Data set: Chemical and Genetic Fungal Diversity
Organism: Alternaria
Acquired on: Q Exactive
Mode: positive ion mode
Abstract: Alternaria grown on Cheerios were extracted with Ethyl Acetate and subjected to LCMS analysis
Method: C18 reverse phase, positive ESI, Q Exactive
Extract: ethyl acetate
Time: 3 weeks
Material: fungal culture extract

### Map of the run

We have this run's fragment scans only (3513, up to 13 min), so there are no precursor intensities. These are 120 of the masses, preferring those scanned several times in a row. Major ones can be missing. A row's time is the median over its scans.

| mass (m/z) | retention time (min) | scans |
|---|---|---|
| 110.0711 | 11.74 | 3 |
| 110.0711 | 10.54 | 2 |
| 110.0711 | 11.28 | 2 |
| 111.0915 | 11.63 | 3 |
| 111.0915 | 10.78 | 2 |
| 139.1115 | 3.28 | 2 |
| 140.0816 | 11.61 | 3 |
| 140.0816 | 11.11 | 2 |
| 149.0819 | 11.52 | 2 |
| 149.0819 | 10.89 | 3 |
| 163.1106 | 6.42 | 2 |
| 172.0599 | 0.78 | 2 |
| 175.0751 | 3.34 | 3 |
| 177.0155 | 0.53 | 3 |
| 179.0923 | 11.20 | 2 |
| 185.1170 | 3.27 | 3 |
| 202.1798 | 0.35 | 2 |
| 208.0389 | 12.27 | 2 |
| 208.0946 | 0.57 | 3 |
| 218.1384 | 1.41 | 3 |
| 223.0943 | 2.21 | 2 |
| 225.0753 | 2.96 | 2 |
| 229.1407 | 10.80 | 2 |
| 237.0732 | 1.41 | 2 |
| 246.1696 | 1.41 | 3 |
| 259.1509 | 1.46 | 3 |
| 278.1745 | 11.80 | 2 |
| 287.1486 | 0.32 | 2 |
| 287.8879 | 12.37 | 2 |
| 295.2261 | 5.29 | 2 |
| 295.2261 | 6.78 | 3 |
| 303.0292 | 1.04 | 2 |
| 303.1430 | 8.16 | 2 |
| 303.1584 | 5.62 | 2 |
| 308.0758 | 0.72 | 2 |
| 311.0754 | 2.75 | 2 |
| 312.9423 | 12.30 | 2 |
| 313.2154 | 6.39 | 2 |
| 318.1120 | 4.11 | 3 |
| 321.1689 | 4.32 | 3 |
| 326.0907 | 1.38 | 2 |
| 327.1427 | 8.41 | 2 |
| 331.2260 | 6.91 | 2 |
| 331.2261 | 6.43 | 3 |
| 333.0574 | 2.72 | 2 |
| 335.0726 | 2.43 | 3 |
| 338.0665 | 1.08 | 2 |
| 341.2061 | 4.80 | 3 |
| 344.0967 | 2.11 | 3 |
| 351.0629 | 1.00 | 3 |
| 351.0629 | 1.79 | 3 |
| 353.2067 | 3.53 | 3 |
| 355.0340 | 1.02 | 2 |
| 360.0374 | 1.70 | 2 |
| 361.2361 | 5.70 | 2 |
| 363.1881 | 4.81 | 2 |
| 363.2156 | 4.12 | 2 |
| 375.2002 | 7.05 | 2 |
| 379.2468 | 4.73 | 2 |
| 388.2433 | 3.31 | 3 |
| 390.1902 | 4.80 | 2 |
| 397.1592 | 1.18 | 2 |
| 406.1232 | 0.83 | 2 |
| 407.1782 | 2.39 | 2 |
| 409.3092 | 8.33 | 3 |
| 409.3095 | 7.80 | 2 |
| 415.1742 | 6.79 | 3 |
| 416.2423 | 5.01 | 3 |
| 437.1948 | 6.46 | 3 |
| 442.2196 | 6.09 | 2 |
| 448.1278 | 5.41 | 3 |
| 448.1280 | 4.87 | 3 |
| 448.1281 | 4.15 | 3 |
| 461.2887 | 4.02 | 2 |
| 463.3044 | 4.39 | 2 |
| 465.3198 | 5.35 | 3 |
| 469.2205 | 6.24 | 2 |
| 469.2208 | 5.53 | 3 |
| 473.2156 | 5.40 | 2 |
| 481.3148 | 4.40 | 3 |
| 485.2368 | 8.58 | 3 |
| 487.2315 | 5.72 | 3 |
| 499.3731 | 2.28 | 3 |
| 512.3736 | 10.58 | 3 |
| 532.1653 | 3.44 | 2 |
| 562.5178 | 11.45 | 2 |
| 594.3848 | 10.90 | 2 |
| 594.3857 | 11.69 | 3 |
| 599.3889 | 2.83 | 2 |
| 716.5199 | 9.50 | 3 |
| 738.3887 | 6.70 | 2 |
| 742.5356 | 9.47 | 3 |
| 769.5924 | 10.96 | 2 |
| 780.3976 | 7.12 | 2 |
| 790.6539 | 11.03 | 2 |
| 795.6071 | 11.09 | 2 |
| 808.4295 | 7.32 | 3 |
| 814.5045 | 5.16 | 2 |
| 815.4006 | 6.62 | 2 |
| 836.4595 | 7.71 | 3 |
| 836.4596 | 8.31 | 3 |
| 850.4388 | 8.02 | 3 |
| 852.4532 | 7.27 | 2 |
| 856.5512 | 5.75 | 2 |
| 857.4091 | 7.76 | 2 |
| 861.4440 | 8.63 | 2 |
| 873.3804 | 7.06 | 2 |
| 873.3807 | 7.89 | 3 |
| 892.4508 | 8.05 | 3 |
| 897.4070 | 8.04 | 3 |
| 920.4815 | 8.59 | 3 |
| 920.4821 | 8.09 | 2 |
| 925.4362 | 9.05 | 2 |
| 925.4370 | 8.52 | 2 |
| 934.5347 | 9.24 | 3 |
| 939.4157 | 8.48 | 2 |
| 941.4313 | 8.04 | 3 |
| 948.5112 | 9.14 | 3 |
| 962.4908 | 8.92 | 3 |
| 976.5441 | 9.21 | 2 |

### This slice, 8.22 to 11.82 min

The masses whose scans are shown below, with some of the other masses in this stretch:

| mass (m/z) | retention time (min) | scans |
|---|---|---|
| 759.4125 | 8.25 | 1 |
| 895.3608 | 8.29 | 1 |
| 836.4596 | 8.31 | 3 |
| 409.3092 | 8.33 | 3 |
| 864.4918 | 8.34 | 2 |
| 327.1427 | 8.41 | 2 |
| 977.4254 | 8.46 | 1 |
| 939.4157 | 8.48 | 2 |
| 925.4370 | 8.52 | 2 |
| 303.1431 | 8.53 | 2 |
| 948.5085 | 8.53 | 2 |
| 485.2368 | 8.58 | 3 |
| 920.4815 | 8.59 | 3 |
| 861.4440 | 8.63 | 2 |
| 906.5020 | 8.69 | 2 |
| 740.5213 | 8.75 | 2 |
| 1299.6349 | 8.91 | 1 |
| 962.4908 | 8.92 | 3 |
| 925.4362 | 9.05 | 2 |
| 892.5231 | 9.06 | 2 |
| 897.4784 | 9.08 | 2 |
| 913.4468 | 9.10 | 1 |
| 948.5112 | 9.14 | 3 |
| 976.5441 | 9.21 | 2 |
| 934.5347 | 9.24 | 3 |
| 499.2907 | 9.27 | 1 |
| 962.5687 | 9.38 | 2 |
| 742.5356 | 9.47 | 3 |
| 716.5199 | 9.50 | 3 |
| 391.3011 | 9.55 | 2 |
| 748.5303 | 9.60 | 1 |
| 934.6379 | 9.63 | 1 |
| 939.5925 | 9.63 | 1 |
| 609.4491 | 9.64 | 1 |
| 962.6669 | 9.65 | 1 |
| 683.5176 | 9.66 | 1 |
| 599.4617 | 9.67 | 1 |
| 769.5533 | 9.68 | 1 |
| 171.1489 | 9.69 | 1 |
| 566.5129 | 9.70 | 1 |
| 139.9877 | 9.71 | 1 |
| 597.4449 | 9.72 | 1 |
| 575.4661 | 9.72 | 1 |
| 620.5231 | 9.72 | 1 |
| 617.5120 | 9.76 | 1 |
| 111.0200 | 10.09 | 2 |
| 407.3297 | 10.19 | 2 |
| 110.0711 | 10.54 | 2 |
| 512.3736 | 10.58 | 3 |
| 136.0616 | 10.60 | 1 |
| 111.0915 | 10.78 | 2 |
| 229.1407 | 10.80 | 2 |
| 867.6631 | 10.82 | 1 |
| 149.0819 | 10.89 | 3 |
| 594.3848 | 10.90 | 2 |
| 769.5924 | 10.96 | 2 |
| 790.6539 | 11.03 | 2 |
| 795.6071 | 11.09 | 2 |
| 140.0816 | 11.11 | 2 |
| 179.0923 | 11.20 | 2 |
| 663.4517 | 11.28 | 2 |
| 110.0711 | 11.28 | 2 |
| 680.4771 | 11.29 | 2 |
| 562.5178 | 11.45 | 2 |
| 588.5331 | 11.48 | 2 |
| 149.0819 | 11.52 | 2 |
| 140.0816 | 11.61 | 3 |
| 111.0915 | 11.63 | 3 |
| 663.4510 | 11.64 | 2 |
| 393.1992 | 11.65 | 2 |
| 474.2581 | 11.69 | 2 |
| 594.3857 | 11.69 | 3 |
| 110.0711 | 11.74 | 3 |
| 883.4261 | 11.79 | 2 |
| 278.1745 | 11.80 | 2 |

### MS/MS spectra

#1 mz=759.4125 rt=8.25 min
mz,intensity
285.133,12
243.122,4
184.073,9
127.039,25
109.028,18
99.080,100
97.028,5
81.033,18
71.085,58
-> Formula candidates: C36H64NaO15+, score 0.32; C38H63O15+, score 0.20. Low-mass fragments fit 127.039 C6H7O3+, 109.028 C6H5O2+, 99.080 C6H11O+, 81.033 C5H5O+, 71.085 C5H11+.

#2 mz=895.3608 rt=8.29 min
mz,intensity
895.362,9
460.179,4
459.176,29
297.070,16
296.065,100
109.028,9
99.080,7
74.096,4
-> Low-mass fragments fit 109.028 C6H5O2+, 99.080 C6H11O+.

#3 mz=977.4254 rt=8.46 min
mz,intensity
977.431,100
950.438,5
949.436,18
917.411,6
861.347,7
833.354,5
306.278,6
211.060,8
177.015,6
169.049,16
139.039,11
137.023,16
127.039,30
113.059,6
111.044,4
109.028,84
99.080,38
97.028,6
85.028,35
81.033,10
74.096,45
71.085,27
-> Low-mass fragments fit 169.049 C8H9O4+, 139.039 C7H7O3+, 127.039 C6H7O3+, 113.059 C6H9O2+, 111.044 C6H7O2+, 109.028 C6H5O2+, 99.080 C6H11O+, 97.028 C5H5O2+, 85.028 C4H5O2+, 81.033 C5H5O+, 74.096 C4H12N+, 71.085 C5H11+.

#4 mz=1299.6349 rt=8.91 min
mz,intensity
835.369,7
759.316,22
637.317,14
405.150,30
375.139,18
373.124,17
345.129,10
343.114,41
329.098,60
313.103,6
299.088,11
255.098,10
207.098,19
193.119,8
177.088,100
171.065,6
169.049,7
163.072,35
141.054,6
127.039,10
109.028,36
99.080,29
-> Low-mass fragments fit 141.054 C7H9O3+, 127.039 C6H7O3+, 109.028 C6H5O2+, 99.080 C6H11O+.

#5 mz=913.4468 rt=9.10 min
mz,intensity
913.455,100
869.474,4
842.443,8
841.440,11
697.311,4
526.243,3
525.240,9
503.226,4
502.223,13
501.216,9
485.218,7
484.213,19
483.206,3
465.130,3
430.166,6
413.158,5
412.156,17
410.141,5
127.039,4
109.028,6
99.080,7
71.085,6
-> Low-mass fragments fit 127.039 C6H7O3+, 109.028 C6H5O2+, 99.080 C6H11O+, 71.085 C5H11+.

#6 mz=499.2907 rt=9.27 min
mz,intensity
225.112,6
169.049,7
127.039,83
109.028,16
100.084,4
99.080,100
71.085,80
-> Tentative composition C26H43O9+. (p = 0.81). Likely class: Saccharolipids.
Possible structures for C26H44O10 [M+H-H2O]+ (probability): 0.20 CCC(C)CC(=O)OC1C(O)OC(COC(C)=O)C(OC(=O)CC(C)CC)C1OC(=O)CC(C)CC | 0.10 CCCCCC(=O)OC1C(O)OC(COC(C)=O)C(OC(=O)CCCCC)C1OC(=O)CCCCC | 0.70 something else
Peak assignments: m/z 71.085 C5H11+ | m/z 99.080 C6H11O+ | m/z 109.028 C6H5O2+ | m/z 127.039 C6H7O3+ | m/z 169.049 C8H9O4+ | m/z 225.112 C12H17O4+

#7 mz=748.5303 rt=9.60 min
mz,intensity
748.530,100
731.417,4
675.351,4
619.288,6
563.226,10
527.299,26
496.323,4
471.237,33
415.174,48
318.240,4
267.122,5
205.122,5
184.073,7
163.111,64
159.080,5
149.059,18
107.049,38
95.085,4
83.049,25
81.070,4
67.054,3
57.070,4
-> Tentatively the lipid HexCer 35:3;O3 (C41H75NO9, [M+Na]+). This scan alone may not settle the call. (p = 0.60).
Peak assignments: m/z 57.070 C4H9+ | m/z 67.054 C5H7+ | m/z 81.070 C6H9+ | m/z 83.049 C5H7O+ | m/z 95.085 C7H11+ | m/z 107.049 C7H7O+ | m/z 149.059 C9H9O2+ | m/z 159.080 C11H11O+ | m/z 163.111 C11H15O+ | m/z 205.122 C13H17O2+ | m/z 267.122 C14H19O5+ | m/z 318.240 C18H33NNaO2+ | m/z 496.323 C25H47NNaO7+ | m/z 748.530 C41H75NNaO9+ (precursor)

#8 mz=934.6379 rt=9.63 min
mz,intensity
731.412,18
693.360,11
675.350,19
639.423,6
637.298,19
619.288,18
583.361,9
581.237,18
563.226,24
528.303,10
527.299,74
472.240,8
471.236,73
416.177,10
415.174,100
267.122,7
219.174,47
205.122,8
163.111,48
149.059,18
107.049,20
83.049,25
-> Likely CC(C)(C)c1cc(CCC(=O)OCC(CO)(COC(=O)CCc2cc(C(C)(C)C)c(O)c(C(C)(C)C)c2)COC(=O)CCc2cc(C(C)(C)C)c(O)c(C(C)(C)C)c2)cc(C(C)(C)C)c1O (C56H84O10, [M+NH4]+). (p = 0.75).
Possible structures for C56H84O10 [M+NH4]+ (probability): 0.75 CC(C)(C)c1cc(CCC(=O)OCC(CO)(COC(=O)CCc2cc(C(C)(C)C)c(O)c(C(C)(C)C)c2)COC(=O)CCc2cc(C(C)(C)C)c(O)c(C(C)(C)C)c2)cc(C(C)(C)C)c1O | 0.25 something else
Peak assignments: m/z 83.049 C5H7O+ | m/z 107.049 C7H7O+ hydroxybenzyl | m/z 149.059 C9H9O2+ | m/z 163.111 C11H15O+ | m/z 205.122 C13H17O2+ | m/z 219.174 C15H23O+ (piece *Cc1cc(C(C)(C)C)c(O)c(C(C)(C)C)c1) | m/z 267.122 C14H19O5+ | m/z 415.174 C23H27O7+ | m/z 471.236 C27H35O7+ | m/z 527.299 C31H43O7+ | m/z 581.237 C32H37O10+ | m/z 583.361 C35H51O7+ | m/z 637.298 C36H45O10+ | m/z 639.423 C39H59O7+ | m/z 693.360 C40H53O10+

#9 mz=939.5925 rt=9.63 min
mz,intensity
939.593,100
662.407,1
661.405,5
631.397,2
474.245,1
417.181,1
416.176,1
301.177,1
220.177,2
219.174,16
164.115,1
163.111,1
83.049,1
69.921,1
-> Comes out with scan 8, and the two masses fit one molecule, C56H84O10, as [M+NH4]+ there and [M+Na]+ here. Tentatively CC(C)(C)c1cc(CCC(=O)OCC(CO)(COC(=O)CCc2cc(C(C)(C)C)c(O)c(C(C)(C)C)c2)COC(=O)CCc2cc(C(C)(C)C)c(O)c(C(C)(C)C)c2)cc(C(C)(C)C)c1O (C56H84O10, [M+Na]+). (p = 0.56).
Possible structures for C56H84O10 [M+Na]+ (probability): 0.56 CC(C)(C)c1cc(CCC(=O)OCC(CO)(COC(=O)CCc2cc(C(C)(C)C)c(O)c(C(C)(C)C)c2)COC(=O)CCc2cc(C(C)(C)C)c(O)c(C(C)(C)C)c2)cc(C(C)(C)C)c1O | 0.44 something else
Peak assignments: m/z 83.049 C5H7O+ | m/z 163.111 C11H15O+ | m/z 219.174 C15H23O+ | m/z 301.177 C17H26NaO3+ | m/z 417.181 C28H26NaO2+ | m/z 661.405 C39H58NaO7+ | m/z 939.593 C56H84NaO10+ (precursor)

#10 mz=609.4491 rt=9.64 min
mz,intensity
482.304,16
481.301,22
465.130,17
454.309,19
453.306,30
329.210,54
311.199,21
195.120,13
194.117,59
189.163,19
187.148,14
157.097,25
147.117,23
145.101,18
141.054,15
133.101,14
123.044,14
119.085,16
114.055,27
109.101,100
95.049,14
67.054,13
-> C39H61O5+; most likely C39H60O5 as [M+H]+. No structure assigned. This scan alone may not settle the call. (p = 0.72).
Peak assignments: m/z 67.054 C5H7+ | m/z 95.049 C6H7O+ | m/z 109.101 C8H13+ | m/z 119.085 C9H11+ | m/z 123.044 C7H7O2+ | m/z 133.101 C10H13+ | m/z 141.054 C7H9O3+ | m/z 145.101 C11H13+ | m/z 147.117 C11H15+ | m/z 187.148 C14H19+ | m/z 189.163 C14H21+ | m/z 311.199 C21H27O2+ | m/z 329.210 C21H29O3+

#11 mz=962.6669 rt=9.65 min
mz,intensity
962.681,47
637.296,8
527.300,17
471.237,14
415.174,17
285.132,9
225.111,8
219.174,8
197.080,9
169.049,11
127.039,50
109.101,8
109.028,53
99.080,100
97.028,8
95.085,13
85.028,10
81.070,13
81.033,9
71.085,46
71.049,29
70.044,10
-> Low-mass fragments fit 169.049 C8H9O4+, 127.039 C6H7O3+, 109.101 C8H13+, 109.028 C6H5O2+, 99.080 C6H11O+, 97.028 C5H5O2+, 95.085 C7H11+, 85.028 C4H5O2+, 81.070 C6H9+, 81.033 C5H5O+, 71.085 C5H11+, 71.049 C4H7O+.

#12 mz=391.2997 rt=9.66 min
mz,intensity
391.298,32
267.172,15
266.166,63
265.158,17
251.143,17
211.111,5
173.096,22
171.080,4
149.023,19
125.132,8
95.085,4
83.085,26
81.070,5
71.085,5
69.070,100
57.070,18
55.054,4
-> Formula candidates: C28H39O+, score 0.30. Low-mass fragments fit 125.132 C9H17+, 83.085 C6H11+, 81.070 C6H9+, 69.070 C5H9+, 57.070 C4H9+.

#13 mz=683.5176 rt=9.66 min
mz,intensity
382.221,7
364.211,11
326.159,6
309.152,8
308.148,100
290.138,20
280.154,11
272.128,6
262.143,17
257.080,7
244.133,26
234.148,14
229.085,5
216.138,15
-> Tentative composition C38H71N2O8+. (p = 0.58).
Peak assignments: m/z 216.138 C14H18NO+ | m/z 229.085 C14H13O3+ | m/z 234.148 C14H20NO2+ | m/z 244.133 C15H18NO2+ | m/z 257.080 C15H13O4+ | m/z 262.143 C15H20NO3+ | m/z 272.128 C16H18NO3+ | m/z 280.154 C15H22NO4+ | m/z 290.138 C16H20NO4+ | m/z 308.148 C16H22NO5+ | m/z 326.159 C16H24NO6+ | m/z 364.211 C20H30NO5+ | m/z 382.221 C20H32NO6+

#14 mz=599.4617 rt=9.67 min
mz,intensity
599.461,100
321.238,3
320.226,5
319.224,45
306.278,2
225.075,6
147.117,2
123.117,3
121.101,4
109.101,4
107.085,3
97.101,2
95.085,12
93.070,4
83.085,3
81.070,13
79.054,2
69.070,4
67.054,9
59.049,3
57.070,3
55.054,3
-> Tentative composition C36H64NaO5+.
Peak assignments: m/z 55.054 C4H7+ | m/z 57.070 C4H9+ | m/z 59.049 C3H7O+ | m/z 67.054 C5H7+ | m/z 69.070 C5H9+ | m/z 79.054 C6H7+ | m/z 81.070 C6H9+ | m/z 83.085 C6H11+ | m/z 93.070 C7H9+ | m/z 95.085 C7H11+ | m/z 97.101 C7H13+ | m/z 107.085 C8H11+ | m/z 109.101 C8H13+ | m/z 121.101 C9H13+ | m/z 123.117 C9H15+ | m/z 147.117 C11H15+ | m/z 225.075 C11H13O5+ | m/z 319.224 C18H32NaO3+ | m/z 599.461 C36H64NaO5+ (precursor)

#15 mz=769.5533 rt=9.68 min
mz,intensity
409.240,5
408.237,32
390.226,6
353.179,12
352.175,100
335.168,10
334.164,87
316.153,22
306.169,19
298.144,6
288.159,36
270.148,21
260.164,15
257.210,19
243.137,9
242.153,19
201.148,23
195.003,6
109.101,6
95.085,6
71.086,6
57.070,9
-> Tentative composition C40H78N2NaO10+. This ion alone may not settle the call. (p = 0.56).
Peak assignments: m/z 57.070 C4H9+ | m/z 71.086 C5H11+ | m/z 95.085 C7H11+ | m/z 109.101 C8H13+ | m/z 201.148 C11H21O3+ | m/z 242.153 C16H20NO+ | m/z 243.137 C16H19O2+ | m/z 257.210 C15H29O3+ | m/z 260.164 C16H22NO2+ | m/z 270.148 C17H20NO2+ | m/z 288.159 C17H22NO3+ | m/z 298.144 C18H20NO3+ | m/z 306.169 C17H24NO4+ | m/z 316.153 C18H22NO4+ | m/z 334.164 C18H24NO5+ | m/z 352.175 C18H26NO6+ | m/z 390.226 C22H32NO5+ | m/z 408.237 C22H34NO6+

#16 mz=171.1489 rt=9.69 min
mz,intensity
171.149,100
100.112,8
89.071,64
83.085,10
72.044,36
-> C9H19N2O+; most likely C9H18N2O as [M+H]+. No structure assigned. (p = 0.89).
Possible structures for C9H18N2O [M+H]+ (probability): 0.28 3-Cyclohexyl-1,1-dimethylurea, CN(C)C(=O)NC1CCCCC1 | 0.72 something else
Peak assignments: m/z 72.044 C3H6NO+ (loss of C6H13N) | m/z 83.085 C6H11+ (loss of C3H8N2O) | m/z 89.071 C3H9N2O+ (loss of C6H10) | m/z 100.112 C6H14N+ (loss of C3H5NO) | m/z 171.149 C9H19N2O+ (precursor)

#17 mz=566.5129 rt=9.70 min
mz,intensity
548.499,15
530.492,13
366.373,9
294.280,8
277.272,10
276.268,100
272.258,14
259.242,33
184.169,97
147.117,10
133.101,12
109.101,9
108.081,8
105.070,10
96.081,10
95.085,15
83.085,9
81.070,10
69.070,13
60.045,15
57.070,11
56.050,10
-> Probably Cer 35:2;O3, C35H67NO4, as [M+H]+. (p = 0.78).
Peak assignments: m/z 56.050 C3H6N+ | m/z 57.070 C4H9+ | m/z 60.045 C2H6NO+ | m/z 69.070 C5H9+ | m/z 81.070 C6H9+ | m/z 83.085 C6H11+ | m/z 95.085 C7H11+ | m/z 96.081 C6H10N+ | m/z 105.070 C8H9+ | m/z 108.081 C7H10N+ | m/z 109.101 C8H13+ | m/z 133.101 C10H13+ | m/z 147.117 C11H15+ | m/z 184.169 C11H22NO+ | m/z 259.242 C19H31+ | m/z 272.258 C16H34NO2+ | m/z 276.268 C19H34N+ | m/z 294.280 C19H36NO+ | m/z 366.373 C24H48NO+ | m/z 530.492 C35H64NO2+ (loss of 2 H2O)

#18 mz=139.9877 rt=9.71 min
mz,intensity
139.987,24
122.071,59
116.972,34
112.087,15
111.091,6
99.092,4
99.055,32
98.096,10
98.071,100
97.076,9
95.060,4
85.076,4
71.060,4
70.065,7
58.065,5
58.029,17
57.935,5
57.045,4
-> No confident match or formula.

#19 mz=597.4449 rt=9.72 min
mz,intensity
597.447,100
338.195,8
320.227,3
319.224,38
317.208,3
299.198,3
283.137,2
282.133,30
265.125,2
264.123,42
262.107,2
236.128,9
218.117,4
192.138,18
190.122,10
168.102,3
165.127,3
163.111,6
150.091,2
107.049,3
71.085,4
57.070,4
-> Tentative composition C36H62NaO5+.

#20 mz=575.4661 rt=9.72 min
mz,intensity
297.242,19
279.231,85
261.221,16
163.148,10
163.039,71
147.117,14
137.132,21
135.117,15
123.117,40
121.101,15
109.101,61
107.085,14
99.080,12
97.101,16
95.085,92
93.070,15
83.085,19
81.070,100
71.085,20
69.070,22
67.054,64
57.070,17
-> Tentative composition C36H63O5+. This scan alone may not settle the call. (p = 0.80).
Peak assignments: m/z 57.070 C4H9+ | m/z 67.054 C5H7+ | m/z 69.070 C5H9+ | m/z 71.085 C5H11+ | m/z 81.070 C6H9+ | m/z 83.085 C6H11+ | m/z 93.070 C7H9+ | m/z 95.085 C7H11+ | m/z 97.101 C7H13+ | m/z 99.080 C6H11O+ | m/z 107.085 C8H11+ | m/z 109.101 C8H13+ | m/z 121.101 C9H13+ | m/z 123.117 C9H15+ | m/z 135.117 C10H15+ | m/z 137.132 C10H17+ | m/z 147.117 C11H15+ | m/z 163.039 C9H7O3+ | m/z 163.148 C12H19+ | m/z 261.221 C18H29O+ | m/z 279.231 C18H31O2+ | m/z 297.242 C18H33O3+

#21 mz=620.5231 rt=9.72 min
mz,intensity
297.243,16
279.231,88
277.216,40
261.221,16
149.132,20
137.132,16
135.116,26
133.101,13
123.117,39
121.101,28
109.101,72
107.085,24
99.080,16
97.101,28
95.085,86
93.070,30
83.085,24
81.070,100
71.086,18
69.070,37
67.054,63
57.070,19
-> C38H70NO5+; most likely C38H66O5 as [M+NH4]+. No structure assigned. (p = 0.76).
Peak assignments: m/z 57.070 C4H9+ | m/z 67.054 C5H7+ | m/z 69.070 C5H9+ | m/z 71.086 C5H11+ | m/z 81.070 C6H9+ | m/z 83.085 C6H11+ | m/z 93.070 C7H9+ | m/z 95.085 C7H11+ | m/z 97.101 C7H13+ | m/z 99.080 C6H11O+ | m/z 107.085 C8H11+ | m/z 109.101 C8H13+ | m/z 121.101 C9H13+ | m/z 123.117 C9H15+ | m/z 133.101 C10H13+ | m/z 135.116 C10H15+ | m/z 137.132 C10H17+ | m/z 149.132 C11H17+ | m/z 261.221 C18H29O+ | m/z 277.216 C18H29O2+ | m/z 279.231 C18H31O2+ | m/z 297.243 C18H33O3+

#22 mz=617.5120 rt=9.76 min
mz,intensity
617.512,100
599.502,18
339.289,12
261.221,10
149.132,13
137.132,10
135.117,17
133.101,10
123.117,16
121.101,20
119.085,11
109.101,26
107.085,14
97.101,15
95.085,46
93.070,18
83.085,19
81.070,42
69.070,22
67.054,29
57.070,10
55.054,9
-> Tentative composition C39H69O5+. (p = 0.70).
Peak assignments: m/z 55.054 C4H7+ | m/z 57.070 C4H9+ | m/z 67.054 C5H7+ | m/z 69.070 C5H9+ | m/z 81.070 C6H9+ | m/z 83.085 C6H11+ | m/z 93.070 C7H9+ | m/z 95.085 C7H11+ | m/z 97.101 C7H13+ | m/z 107.085 C8H11+ | m/z 109.101 C8H13+ | m/z 119.085 C9H11+ | m/z 121.101 C9H13+ | m/z 123.117 C9H15+ | m/z 133.101 C10H13+ | m/z 135.117 C10H15+ | m/z 137.132 C10H17+ | m/z 149.132 C11H17+ | m/z 261.221 C18H29O+ | m/z 339.289 C21H39O3+ | m/z 599.502 C39H67O4+ (loss of H2O) | m/z 617.512 C39H69O5+ (precursor)

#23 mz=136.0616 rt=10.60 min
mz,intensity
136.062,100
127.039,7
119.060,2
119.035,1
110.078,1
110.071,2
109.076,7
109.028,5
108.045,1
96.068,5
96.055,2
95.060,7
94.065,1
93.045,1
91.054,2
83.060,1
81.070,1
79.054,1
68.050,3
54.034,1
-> Tentative composition C5H6N5+.

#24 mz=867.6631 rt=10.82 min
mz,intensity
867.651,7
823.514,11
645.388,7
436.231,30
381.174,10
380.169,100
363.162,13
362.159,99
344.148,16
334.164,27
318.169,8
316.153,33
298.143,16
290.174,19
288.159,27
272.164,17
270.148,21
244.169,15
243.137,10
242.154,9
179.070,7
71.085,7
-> Low-mass fragments fit 71.085 C5H11+.

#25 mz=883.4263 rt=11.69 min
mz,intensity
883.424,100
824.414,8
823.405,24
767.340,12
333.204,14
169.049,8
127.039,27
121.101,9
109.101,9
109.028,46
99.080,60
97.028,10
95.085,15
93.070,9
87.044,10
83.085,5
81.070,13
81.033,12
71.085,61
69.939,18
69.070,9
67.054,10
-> C42H68NaO18+; most likely C42H68O18 as [M+Na]+. No structure assigned. This ion alone may not settle the call. (p = 0.73).
Peak assignments: m/z 67.054 C5H7+ | m/z 69.070 C5H9+ | m/z 71.085 C5H11+ | m/z 81.033 C5H5O+ | m/z 81.070 C6H9+ | m/z 83.085 C6H11+ | m/z 87.044 C4H7O2+ | m/z 93.070 C7H9+ | m/z 95.085 C7H11+ | m/z 97.028 C5H5O2+ | m/z 99.080 C6H11O+ | m/z 109.028 C6H5O2+ | m/z 109.101 C8H13+ | m/z 121.101 C9H13+ | m/z 127.039 C6H7O3+ | m/z 169.049 C8H9O4+ | m/z 333.204 C18H30NaO4+ | m/z 823.405 C40H64NaO16+ (loss of C2H4O2) | m/z 883.424 C42H68NaO18+ (precursor)

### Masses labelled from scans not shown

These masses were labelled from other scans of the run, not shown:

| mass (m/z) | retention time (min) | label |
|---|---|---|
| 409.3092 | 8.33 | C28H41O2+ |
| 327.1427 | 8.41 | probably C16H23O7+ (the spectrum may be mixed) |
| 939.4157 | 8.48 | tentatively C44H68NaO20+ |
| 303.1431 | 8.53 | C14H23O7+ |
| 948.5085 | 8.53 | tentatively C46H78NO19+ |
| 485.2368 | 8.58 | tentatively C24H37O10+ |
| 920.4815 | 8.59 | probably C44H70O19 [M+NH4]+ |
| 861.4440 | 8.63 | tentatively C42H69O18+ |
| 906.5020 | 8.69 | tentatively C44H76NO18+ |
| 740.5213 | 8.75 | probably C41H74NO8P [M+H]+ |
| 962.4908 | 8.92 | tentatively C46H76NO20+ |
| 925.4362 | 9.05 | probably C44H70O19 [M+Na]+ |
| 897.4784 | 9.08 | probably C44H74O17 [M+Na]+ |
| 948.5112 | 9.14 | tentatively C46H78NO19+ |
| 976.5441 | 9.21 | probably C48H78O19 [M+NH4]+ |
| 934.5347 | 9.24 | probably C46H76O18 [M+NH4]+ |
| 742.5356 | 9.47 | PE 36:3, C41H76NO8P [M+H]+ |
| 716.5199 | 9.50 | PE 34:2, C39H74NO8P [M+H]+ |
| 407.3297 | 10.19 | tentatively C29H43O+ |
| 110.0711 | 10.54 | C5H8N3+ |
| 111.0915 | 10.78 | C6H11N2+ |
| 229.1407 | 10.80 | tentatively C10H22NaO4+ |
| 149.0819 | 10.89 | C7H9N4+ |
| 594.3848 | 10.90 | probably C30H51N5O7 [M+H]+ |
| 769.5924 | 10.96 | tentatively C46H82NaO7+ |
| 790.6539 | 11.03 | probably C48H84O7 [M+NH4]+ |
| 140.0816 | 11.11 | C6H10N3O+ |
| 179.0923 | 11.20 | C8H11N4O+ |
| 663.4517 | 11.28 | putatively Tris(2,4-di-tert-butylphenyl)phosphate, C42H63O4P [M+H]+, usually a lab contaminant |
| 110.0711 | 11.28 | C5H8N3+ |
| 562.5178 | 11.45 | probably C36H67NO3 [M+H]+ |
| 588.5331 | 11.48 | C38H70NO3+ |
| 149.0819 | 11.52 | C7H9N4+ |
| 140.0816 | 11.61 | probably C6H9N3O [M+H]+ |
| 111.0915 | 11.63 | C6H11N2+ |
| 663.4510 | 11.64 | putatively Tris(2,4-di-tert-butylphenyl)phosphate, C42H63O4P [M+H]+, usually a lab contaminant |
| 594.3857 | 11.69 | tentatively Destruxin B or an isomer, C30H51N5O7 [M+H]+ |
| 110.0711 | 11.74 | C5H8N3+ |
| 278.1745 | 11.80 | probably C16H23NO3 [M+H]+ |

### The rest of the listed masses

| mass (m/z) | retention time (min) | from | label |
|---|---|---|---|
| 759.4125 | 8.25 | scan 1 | no label |
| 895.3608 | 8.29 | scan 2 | no label |
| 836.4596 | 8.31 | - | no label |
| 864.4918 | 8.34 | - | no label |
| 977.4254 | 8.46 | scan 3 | no label |
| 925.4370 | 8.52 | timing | probably [M+Na]+ of the molecule that gives 920.4815 (C44H70O19) |
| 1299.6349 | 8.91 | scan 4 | no label |
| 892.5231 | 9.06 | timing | probably [M+NH4]+ of the molecule that gives 897.4784 (C44H74O17) |
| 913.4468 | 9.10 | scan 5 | no label |
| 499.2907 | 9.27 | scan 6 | tentatively C26H43O9+ |
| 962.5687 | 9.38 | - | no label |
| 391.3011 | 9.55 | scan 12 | no label |
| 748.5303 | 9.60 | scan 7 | tentatively HexCer 35:3;O3, C41H75NO9 [M+Na]+ |
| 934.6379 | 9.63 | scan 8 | likely CC(C)(C)c1cc(CCC(=O)OCC(CO)(COC(=O)CCc2cc(C(C)(C)C)c(O)c(C(C)(C)C)c2)COC(=O)CCc2cc(C(C)(C)C)c(O)c(C(C)(C)C)c2)cc(C(C)(C)C)c1O, C56H84O10 [M+NH4]+, usually a lab contaminant |
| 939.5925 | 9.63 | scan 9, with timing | probably [M+Na]+ of the molecule that gives 934.6379 (C56H84O10), usually a lab contaminant |
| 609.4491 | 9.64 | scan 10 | probably C39H60O5 [M+H]+ |
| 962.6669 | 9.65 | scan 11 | no label |
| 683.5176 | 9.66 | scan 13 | tentatively C38H71N2O8+ |
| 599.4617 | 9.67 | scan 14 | tentatively C36H64NaO5+ |
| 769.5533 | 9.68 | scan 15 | tentatively C40H78N2NaO10+ |
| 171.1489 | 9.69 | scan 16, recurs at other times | probably C9H18N2O [M+H]+ (perhaps background, or a peak's tail) |
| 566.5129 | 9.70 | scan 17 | likely Cer 35:2;O3, C35H67NO4 [M+H]+ |
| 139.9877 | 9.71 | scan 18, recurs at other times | no label (perhaps background, or a peak's tail) |
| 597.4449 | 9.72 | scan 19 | tentatively C36H62NaO5+ |
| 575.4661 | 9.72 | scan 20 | tentatively C36H63O5+ |
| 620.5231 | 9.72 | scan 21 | probably C38H66O5 [M+NH4]+ |
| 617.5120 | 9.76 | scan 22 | tentatively C39H69O5+ |
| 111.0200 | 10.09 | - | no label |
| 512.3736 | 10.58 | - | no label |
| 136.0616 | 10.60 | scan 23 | tentatively C5H6N5+ |
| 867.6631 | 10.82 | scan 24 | no label |
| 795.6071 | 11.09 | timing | probably [M+Na]+ of the molecule that gives 790.6539 (C48H84O7) |
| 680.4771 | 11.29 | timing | probably [M+NH4]+ of the molecule that gives 663.4517 (putatively Tris(2,4-di-tert-butylphenyl)phosphate), usually a lab contaminant |
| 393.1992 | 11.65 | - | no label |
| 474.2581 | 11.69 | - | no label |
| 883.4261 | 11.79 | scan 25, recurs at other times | probably C42H68O18 [M+Na]+ (perhaps background, or a peak's tail) |

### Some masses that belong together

- At 8.59 min, 2 masses probably come from one molecule, C44H70O19: 920.4815 [M+NH4]+ and 925.4370 [M+Na]+.
- At 9.08 min, 2 masses probably come from one molecule, C44H74O17: 897.4784 [M+Na]+ and 892.5231 [M+NH4]+.
- At 9.63 min, 2 masses probably come from one molecule, likely CC(C)(C)c1cc(CCC(=O)OCC(CO)(COC(=O)CCc2cc(C(C)(C)C)c(O)c(C(C)(C)C)c2)COC(=O)CCc2cc(C(C)(C)C)c(O)c(C(C)(C)C)c2)cc(C(C)(C)C)c1O (C56H84O10), usually a lab contaminant: 934.6379 [M+NH4]+ and 939.5925 [M+Na]+.
- At 11.03 min, 2 masses probably come from one molecule, C48H84O7: 790.6539 [M+NH4]+ and 795.6071 [M+Na]+.
- At 11.28 min, 2 masses probably come from one molecule, putatively Tris(2,4-di-tert-butylphenyl)phosphate (C42H63O4P), usually a lab contaminant: 663.4517 [M+H]+ and 680.4771 [M+NH4]+.